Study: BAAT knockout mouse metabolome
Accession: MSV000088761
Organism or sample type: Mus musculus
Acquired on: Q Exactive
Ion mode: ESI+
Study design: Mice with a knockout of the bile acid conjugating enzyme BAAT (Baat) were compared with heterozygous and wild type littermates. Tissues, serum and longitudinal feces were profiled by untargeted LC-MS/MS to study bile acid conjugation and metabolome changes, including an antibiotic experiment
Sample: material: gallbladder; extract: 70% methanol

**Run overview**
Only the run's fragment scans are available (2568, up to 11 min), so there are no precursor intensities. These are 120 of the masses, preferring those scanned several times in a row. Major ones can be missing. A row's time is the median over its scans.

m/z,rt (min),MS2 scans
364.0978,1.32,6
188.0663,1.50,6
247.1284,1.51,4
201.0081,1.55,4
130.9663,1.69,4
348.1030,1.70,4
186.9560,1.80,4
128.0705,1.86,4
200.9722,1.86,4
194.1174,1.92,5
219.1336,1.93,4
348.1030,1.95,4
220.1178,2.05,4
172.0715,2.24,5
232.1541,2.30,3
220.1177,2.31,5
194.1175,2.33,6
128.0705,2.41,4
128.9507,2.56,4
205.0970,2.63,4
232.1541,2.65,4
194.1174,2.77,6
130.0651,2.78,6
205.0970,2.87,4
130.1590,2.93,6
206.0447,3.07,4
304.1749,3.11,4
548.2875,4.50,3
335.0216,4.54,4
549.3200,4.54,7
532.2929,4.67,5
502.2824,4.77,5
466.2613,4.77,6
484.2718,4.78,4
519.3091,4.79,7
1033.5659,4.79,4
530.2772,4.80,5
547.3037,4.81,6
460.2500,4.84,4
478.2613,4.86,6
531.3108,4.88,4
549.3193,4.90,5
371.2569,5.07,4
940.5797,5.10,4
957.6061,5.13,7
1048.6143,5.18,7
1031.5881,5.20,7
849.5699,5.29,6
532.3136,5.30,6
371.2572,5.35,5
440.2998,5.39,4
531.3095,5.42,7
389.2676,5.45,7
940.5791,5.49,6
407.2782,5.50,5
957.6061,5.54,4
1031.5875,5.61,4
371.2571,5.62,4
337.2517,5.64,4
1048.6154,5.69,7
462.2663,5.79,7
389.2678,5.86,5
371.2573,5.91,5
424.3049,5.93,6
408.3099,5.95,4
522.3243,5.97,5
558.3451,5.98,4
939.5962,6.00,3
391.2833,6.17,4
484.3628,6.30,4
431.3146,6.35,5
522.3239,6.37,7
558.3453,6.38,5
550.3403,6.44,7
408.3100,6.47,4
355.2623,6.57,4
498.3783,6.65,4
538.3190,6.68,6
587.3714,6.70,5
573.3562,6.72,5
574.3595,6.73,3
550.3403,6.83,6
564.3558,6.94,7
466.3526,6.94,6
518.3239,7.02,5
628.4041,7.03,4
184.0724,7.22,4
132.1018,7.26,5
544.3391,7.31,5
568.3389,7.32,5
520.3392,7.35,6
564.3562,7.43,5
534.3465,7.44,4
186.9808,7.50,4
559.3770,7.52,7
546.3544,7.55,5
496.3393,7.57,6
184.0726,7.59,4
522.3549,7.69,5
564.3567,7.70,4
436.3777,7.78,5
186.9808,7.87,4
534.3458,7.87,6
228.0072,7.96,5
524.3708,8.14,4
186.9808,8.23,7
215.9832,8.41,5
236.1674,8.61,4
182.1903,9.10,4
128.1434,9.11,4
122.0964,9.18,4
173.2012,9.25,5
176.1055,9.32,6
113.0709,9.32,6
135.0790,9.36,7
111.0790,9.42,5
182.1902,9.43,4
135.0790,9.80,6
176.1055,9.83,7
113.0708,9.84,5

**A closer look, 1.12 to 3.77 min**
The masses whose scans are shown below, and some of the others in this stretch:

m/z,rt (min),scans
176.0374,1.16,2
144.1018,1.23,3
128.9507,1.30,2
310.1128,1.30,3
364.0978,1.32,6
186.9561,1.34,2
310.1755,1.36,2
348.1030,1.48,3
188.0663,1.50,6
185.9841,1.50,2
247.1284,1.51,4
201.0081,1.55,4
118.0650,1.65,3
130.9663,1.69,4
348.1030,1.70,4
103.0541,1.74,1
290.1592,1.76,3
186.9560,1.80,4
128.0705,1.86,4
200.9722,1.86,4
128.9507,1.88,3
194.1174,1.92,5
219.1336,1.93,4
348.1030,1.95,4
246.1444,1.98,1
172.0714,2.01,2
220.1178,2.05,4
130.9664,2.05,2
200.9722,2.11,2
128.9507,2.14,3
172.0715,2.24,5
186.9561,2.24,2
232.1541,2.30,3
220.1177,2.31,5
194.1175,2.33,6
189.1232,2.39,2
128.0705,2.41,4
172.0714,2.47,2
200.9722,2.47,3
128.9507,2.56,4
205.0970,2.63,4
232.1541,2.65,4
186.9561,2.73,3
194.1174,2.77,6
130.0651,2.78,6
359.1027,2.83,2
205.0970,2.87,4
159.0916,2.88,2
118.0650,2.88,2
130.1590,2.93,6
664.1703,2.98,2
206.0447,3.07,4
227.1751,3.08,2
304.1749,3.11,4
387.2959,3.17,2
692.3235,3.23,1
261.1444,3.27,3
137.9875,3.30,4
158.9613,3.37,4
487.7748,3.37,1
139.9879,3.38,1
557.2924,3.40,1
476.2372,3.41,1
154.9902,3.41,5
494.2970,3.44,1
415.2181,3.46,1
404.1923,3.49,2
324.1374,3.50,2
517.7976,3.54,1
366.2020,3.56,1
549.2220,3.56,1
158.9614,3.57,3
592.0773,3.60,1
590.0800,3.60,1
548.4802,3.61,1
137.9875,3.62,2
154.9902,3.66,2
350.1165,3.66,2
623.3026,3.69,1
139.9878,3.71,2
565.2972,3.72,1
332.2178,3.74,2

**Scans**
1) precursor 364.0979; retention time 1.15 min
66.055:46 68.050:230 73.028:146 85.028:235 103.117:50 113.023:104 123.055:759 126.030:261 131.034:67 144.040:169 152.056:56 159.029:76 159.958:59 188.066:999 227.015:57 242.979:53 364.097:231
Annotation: Peaks explained: 188.066 C6H10N3O4+, 126.030 C4H4N3O2+, 123.055 C6H7N2O+, 85.028 C4H5O2+. C12H18N3O10+; most likely C12H17N3O10 as [M+H]+. No structure assigned. Confidence 0.98. Likely class: Organooxygen compounds.
Possible structures for C12H17N3O10 [M+H]+ (probability):
  0.47 O=C(O)C1OC(OCCn2c([N+](=O)[O-])cnc2CO)C(O)C(O)C1O
  0.07 O=C(O)C1OC(OCc2ncc([N+](=O)[O-])n2CCO)C(O)C(O)C1O (in silico)
  0.46 not listed

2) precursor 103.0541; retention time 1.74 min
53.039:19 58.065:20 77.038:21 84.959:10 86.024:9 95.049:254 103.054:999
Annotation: Composition C8H7+; not identified further. This scan alone may not settle the call.

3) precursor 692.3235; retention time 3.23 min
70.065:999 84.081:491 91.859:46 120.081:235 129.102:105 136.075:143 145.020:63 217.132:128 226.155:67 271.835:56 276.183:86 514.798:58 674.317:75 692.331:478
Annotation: Small ions: 136.075 C8H10NO+, 129.102 C6H13N2O+, 120.081 C8H10N+, 84.081 C5H10N+, 70.065 C4H8N+. Often a marker: 120.081 (phenylalanine immonium), 84.081 (lysine or pipecolate immonium), 70.065 (proline immonium); isomers are possible.

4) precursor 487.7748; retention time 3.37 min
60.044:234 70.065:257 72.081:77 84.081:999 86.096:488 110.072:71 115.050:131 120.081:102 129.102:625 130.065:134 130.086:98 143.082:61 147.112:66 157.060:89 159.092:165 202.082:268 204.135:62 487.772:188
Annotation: Small ions: 129.102 C6H13N2O+, 86.096 C5H12N+, 84.081 C5H10N+, 70.065 C4H8N+, 60.044 C2H6NO+. Often a marker: 86.096 (leucine or isoleucine immonium), 84.081 (lysine or pipecolate immonium), 70.065 (proline immonium); isomers are possible.

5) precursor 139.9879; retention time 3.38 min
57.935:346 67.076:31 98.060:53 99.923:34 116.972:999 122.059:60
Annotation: Likely inorganic or metal-containing ion. This scan alone may not settle the call. Confidence 0.78.

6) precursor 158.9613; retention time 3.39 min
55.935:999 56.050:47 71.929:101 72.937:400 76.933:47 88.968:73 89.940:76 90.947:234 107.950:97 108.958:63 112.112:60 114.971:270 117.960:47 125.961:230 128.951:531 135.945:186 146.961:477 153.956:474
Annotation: Likely salt cluster ion. Confidence 0.80.

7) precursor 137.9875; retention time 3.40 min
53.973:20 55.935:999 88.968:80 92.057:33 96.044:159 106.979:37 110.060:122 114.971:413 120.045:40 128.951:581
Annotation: Likely inorganic or metal-containing ion. Confidence 0.80.

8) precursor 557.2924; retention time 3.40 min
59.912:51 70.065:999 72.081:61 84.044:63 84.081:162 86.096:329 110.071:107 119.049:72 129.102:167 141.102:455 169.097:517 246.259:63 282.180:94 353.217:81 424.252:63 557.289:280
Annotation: C24H41N6O9+; most likely C24H40N6O9 as [M+H]+. No structure assigned. Confidence 0.96. Likely class: Polypeptides.

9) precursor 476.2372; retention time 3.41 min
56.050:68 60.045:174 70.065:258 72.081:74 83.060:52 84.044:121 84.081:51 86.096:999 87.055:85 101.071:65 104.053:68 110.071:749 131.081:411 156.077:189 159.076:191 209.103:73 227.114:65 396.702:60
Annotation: Small ions: 159.076 C6H11N2O3+, 131.081 C5H11N2O2+, 110.071 C5H8N3+, 86.096 C5H12N+, 70.065 C4H8N+. Often a marker: 110.071 (histidine immonium), 86.096 (leucine or isoleucine immonium), 70.065 (proline immonium); isomers are possible.

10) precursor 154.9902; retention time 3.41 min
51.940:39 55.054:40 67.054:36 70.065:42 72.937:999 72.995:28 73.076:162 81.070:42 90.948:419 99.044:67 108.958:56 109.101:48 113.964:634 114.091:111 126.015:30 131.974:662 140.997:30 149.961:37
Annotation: Reads as iron adduct ion (FeC4H7N2O+). Confidence 0.95.

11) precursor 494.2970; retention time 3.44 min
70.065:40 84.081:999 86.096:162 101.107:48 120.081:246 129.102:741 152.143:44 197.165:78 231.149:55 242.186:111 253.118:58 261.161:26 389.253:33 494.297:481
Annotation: C24H40N5O6+; most likely C24H39N5O6 as [M+H]+. No structure assigned. Confidence 0.98.

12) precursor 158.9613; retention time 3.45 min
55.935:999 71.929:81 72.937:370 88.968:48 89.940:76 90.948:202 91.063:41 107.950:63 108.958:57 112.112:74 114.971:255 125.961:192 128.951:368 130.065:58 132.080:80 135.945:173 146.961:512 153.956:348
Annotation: Likely salt cluster ion. Confidence 0.80.

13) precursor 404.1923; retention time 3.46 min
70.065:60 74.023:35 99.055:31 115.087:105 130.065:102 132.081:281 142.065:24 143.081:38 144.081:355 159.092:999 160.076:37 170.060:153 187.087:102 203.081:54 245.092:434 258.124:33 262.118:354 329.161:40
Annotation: C19H26N5O5+; most likely C19H25N5O5 as [M+H]+. No structure assigned. Confidence 0.98.
Possible structures for C19H25N5O5 [M+H]+ (probability):
  0.22 CC(N)C(=O)NC(C)C(=O)NC(Cc1c[nH]c2ccccc12)C(=O)NCC(=O)O (in silico)
  0.78 not listed

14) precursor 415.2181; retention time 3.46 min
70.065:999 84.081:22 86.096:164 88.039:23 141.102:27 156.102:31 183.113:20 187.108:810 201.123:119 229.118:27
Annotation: C18H31N4O7+; most likely C18H30N4O7 as [M+H]+. No structure assigned. Confidence 0.97.

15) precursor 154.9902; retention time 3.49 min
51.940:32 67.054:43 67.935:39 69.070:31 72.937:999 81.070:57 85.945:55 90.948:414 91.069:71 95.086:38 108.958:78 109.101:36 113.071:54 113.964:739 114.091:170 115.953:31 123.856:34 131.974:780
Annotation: Likely inorganic or metal-containing ion. Confidence 0.80.

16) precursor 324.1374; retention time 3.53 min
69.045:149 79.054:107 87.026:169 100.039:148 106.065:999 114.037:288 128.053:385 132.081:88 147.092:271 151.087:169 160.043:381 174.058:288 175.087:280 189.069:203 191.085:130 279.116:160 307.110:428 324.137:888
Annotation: Neutral losses: NH3 to 307.110, CH3NO to 279.116. Fragment formulas: 307.110 C15H19N2O3S+, 174.058 C7H12NO2S+, 160.043 C6H10NO2S+, 128.053 C6H10NS+, 114.037 C5H8NS+, 106.065 C7H8N+. Tentatively CC1(C)SC(CNC(=O)C(N)c2ccccc2)NC1C(=O)O (C15H21N3O3S, [M+H]+). Confidence 0.70. Likely class: Carboxylic acids and derivatives.
Possible structures for C15H21N3O3S [M+H]+ (probability):
  0.70 CC1(C)SC(CNC(=O)C(N)c2ccccc2)NC1C(=O)O
  0.30 not listed

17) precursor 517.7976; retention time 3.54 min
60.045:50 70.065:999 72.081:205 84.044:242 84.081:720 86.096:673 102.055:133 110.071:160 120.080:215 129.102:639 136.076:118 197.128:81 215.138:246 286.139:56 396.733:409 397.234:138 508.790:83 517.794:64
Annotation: Small ions: 129.102 C6H13N2O+, 86.096 C5H12N+, 84.081 C5H10N+, 84.044 C4H6NO+, 70.065 C4H8N+. Often a marker: 86.096 (leucine or isoleucine immonium), 84.081 (lysine or pipecolate immonium), 84.044 (glutamate or glutamine fragment); isomers are possible.

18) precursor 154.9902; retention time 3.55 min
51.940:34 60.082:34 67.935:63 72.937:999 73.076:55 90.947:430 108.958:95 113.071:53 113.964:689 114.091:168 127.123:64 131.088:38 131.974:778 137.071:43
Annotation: Likely inorganic or metal-containing ion. Confidence 0.80.

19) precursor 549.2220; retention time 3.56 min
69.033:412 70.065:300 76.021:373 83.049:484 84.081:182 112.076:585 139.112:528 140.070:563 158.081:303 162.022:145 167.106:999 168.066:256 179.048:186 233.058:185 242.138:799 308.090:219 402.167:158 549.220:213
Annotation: Small ions: 140.070 C7H10NO2+, 139.112 C9H15O+, 112.076 C6H10NO+, 83.049 C5H7O+, 69.033 C4H5O+. Ranked ion formulas (unconfirmed): C30H33N2O8+, score 0.29.

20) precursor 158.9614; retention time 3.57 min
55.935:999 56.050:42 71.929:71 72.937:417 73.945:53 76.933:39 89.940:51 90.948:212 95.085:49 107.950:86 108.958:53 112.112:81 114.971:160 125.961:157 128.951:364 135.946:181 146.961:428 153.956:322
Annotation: Likely salt cluster ion. Confidence 0.80.

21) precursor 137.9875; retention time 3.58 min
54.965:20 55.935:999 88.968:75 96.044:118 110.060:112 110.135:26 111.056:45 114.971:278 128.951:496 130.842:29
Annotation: Likely inorganic or metal-containing ion. Confidence 0.80.

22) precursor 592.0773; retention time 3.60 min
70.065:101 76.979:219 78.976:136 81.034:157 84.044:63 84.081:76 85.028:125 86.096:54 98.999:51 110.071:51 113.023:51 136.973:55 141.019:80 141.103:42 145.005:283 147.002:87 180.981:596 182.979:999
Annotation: Tentative composition C18H31Cl3NO14+. The selected precursor is its M+2 isotope peak. Confidence 0.56.

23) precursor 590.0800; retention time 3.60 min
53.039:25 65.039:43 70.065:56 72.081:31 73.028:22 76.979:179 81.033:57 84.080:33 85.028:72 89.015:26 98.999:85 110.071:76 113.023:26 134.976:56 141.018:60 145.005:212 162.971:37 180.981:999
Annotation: C18H31Cl3NO14+; most likely C18H27Cl3O14 as [M+NH4]+. No structure assigned. Confidence 0.74.

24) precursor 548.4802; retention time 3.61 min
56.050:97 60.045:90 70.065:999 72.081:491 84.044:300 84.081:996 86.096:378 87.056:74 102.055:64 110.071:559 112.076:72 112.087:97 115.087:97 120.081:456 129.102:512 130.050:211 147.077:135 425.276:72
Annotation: Small ions: 129.102 C6H13N2O+, 110.071 C5H8N3+, 84.081 C5H10N+, 72.081 C4H10N+, 70.065 C4H8N+. Often a marker: 110.071 (histidine immonium), 84.081 (lysine or pipecolate immonium), 70.065 (proline immonium); isomers are possible.

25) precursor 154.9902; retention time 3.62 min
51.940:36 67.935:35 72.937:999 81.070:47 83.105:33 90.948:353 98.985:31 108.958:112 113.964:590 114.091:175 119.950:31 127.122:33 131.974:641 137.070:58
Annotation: Likely inorganic or metal-containing ion. Confidence 0.80.

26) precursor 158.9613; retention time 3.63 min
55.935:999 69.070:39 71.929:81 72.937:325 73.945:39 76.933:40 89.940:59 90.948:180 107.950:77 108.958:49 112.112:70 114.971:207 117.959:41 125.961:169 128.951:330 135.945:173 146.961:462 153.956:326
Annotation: Likely salt cluster ion. Confidence 0.80.

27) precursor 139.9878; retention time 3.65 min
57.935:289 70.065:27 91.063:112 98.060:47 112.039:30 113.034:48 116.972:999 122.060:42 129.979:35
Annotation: Likely inorganic or metal-containing ion. Confidence 0.80.

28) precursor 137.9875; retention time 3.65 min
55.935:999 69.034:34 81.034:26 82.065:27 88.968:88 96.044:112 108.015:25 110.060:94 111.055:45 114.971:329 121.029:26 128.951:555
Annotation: Likely inorganic or metal-containing ion. Confidence 0.80.

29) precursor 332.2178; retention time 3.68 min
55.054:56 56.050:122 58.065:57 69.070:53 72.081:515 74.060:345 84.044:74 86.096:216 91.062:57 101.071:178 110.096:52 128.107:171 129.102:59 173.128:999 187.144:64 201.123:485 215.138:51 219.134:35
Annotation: C15H30N3O5+; most likely C15H29N3O5 as [M+H]+. No structure assigned. Confidence 0.97.
Possible structures for C15H29N3O5 [M+H]+ (probability):
  0.20 Thr-Val-Leu, CC(C)CC(NC(=O)C(NC(=O)C(N)C(C)O)C(C)C)C(=O)O
  0.14 Thr-Val-Ile, CCC(C)C(NC(=O)C(NC(=O)C(N)C(C)O)C(C)C)C(=O)O
  0.66 not listed

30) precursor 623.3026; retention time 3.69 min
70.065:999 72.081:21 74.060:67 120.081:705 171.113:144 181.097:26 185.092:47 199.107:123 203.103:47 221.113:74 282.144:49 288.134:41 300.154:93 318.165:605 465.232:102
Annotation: Assigned ions: 318.165 C13H24N3O6+, 171.113 C8H15N2O2+, 120.081 C8H10N+, 70.065 C4H8N+. C28H43N6O10+; most likely C28H42N6O10 as [M+H]+. No structure assigned. Confidence 0.98.

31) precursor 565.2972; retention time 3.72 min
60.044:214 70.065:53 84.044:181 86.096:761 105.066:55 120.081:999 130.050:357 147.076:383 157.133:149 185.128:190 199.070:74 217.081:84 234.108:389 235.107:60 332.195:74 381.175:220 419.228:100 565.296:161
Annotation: Fragments: 234.108 C8H16N3O5+, 147.076 C5H11N2O3+, 120.081 C8H10N+, 86.096 C5H12N+. C26H41N6O8+; most likely C26H40N6O8 as [M+H]+. No structure assigned. Confidence 0.99. Likely class: Carboxylic acids and derivatives.

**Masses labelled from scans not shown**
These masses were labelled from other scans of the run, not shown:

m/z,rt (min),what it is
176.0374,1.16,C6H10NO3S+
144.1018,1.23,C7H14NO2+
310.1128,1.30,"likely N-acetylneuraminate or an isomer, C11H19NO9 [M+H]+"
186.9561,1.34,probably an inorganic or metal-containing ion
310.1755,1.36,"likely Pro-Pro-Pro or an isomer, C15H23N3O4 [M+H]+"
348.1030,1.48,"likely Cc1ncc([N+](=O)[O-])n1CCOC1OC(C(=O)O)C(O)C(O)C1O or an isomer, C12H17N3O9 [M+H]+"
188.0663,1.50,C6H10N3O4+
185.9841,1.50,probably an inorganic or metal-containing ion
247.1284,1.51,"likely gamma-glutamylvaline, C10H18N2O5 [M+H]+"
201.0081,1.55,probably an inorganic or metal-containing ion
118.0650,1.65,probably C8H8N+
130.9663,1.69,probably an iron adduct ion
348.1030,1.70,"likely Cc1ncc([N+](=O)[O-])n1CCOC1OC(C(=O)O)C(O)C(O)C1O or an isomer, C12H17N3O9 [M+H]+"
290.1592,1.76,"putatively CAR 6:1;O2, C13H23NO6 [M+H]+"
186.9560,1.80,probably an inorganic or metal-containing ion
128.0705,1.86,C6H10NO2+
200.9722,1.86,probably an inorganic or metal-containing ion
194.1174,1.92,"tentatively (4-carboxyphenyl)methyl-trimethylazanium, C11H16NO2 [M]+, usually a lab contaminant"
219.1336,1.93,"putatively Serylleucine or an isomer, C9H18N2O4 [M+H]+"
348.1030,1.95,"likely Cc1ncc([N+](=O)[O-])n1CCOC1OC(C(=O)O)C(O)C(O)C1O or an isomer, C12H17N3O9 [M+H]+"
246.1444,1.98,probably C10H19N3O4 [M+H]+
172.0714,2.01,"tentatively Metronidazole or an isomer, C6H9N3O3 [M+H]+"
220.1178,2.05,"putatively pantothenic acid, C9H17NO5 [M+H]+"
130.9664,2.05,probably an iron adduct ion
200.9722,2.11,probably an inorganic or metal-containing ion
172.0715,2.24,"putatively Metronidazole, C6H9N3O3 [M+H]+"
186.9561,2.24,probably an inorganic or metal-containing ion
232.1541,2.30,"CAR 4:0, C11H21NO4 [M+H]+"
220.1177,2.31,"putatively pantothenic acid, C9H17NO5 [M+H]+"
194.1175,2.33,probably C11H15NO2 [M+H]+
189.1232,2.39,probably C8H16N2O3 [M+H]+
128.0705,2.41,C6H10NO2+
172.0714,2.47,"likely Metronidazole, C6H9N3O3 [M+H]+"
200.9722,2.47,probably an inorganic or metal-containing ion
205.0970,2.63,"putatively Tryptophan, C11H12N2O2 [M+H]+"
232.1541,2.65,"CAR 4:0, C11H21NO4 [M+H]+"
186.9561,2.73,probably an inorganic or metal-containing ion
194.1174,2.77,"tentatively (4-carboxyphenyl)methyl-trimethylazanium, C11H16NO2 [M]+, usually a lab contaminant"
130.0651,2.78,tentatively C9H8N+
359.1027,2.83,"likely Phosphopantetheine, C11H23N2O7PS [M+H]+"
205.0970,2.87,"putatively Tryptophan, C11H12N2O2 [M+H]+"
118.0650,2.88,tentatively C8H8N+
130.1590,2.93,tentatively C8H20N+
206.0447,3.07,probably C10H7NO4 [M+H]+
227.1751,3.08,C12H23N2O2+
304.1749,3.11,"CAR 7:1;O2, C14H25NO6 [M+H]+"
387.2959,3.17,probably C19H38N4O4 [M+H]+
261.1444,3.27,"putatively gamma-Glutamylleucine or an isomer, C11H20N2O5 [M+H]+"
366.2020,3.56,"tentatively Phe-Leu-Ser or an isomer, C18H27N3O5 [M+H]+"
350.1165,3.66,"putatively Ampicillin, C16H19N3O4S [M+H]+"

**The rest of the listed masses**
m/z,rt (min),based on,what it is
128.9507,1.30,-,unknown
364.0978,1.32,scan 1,probably C12H17N3O10 [M+H]+
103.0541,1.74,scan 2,probably C8H7+
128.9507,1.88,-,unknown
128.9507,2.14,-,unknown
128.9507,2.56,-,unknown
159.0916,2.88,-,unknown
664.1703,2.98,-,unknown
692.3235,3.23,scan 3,unknown
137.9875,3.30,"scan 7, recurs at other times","probably an inorganic or metal-containing ion (perhaps background, or a peak's tail)"
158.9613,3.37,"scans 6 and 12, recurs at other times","probably a salt cluster ion (perhaps background, or a peak's tail)"
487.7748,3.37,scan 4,unknown
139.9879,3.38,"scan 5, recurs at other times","probably an inorganic or metal-containing ion (perhaps background, or a peak's tail)"
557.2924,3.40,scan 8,probably C24H40N6O9 [M+H]+
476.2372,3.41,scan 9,unknown
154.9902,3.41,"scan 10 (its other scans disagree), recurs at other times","probably an iron adduct ion (perhaps background, or a peak's tail)"
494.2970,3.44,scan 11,probably C24H39N5O6 [M+H]+
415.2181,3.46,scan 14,probably C18H30N4O7 [M+H]+
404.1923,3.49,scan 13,probably C19H25N5O5 [M+H]+
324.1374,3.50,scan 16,"tentatively CC1(C)SC(CNC(=O)C(N)c2ccccc2)NC1C(=O)O, C15H21N3O3S [M+H]+"
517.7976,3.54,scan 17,unknown
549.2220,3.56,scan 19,unknown
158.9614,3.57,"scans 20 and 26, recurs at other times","probably a salt cluster ion (perhaps background, or a peak's tail)"
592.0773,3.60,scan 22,perhaps an isotope peak of C18H31Cl3NO14+
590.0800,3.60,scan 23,probably C18H27Cl3O14 [M+NH4]+
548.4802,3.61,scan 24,unknown
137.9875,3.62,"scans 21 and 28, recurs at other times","probably an inorganic or metal-containing ion (perhaps background, or a peak's tail)"
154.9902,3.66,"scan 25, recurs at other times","probably an inorganic or metal-containing ion (perhaps background, or a peak's tail)"
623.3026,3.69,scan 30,probably C28H42N6O10 [M+H]+
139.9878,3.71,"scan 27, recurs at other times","probably an inorganic or metal-containing ion (perhaps background, or a peak's tail)"
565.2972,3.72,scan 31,probably C26H40N6O8 [M+H]+
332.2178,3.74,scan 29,probably C15H29N3O5 [M+H]+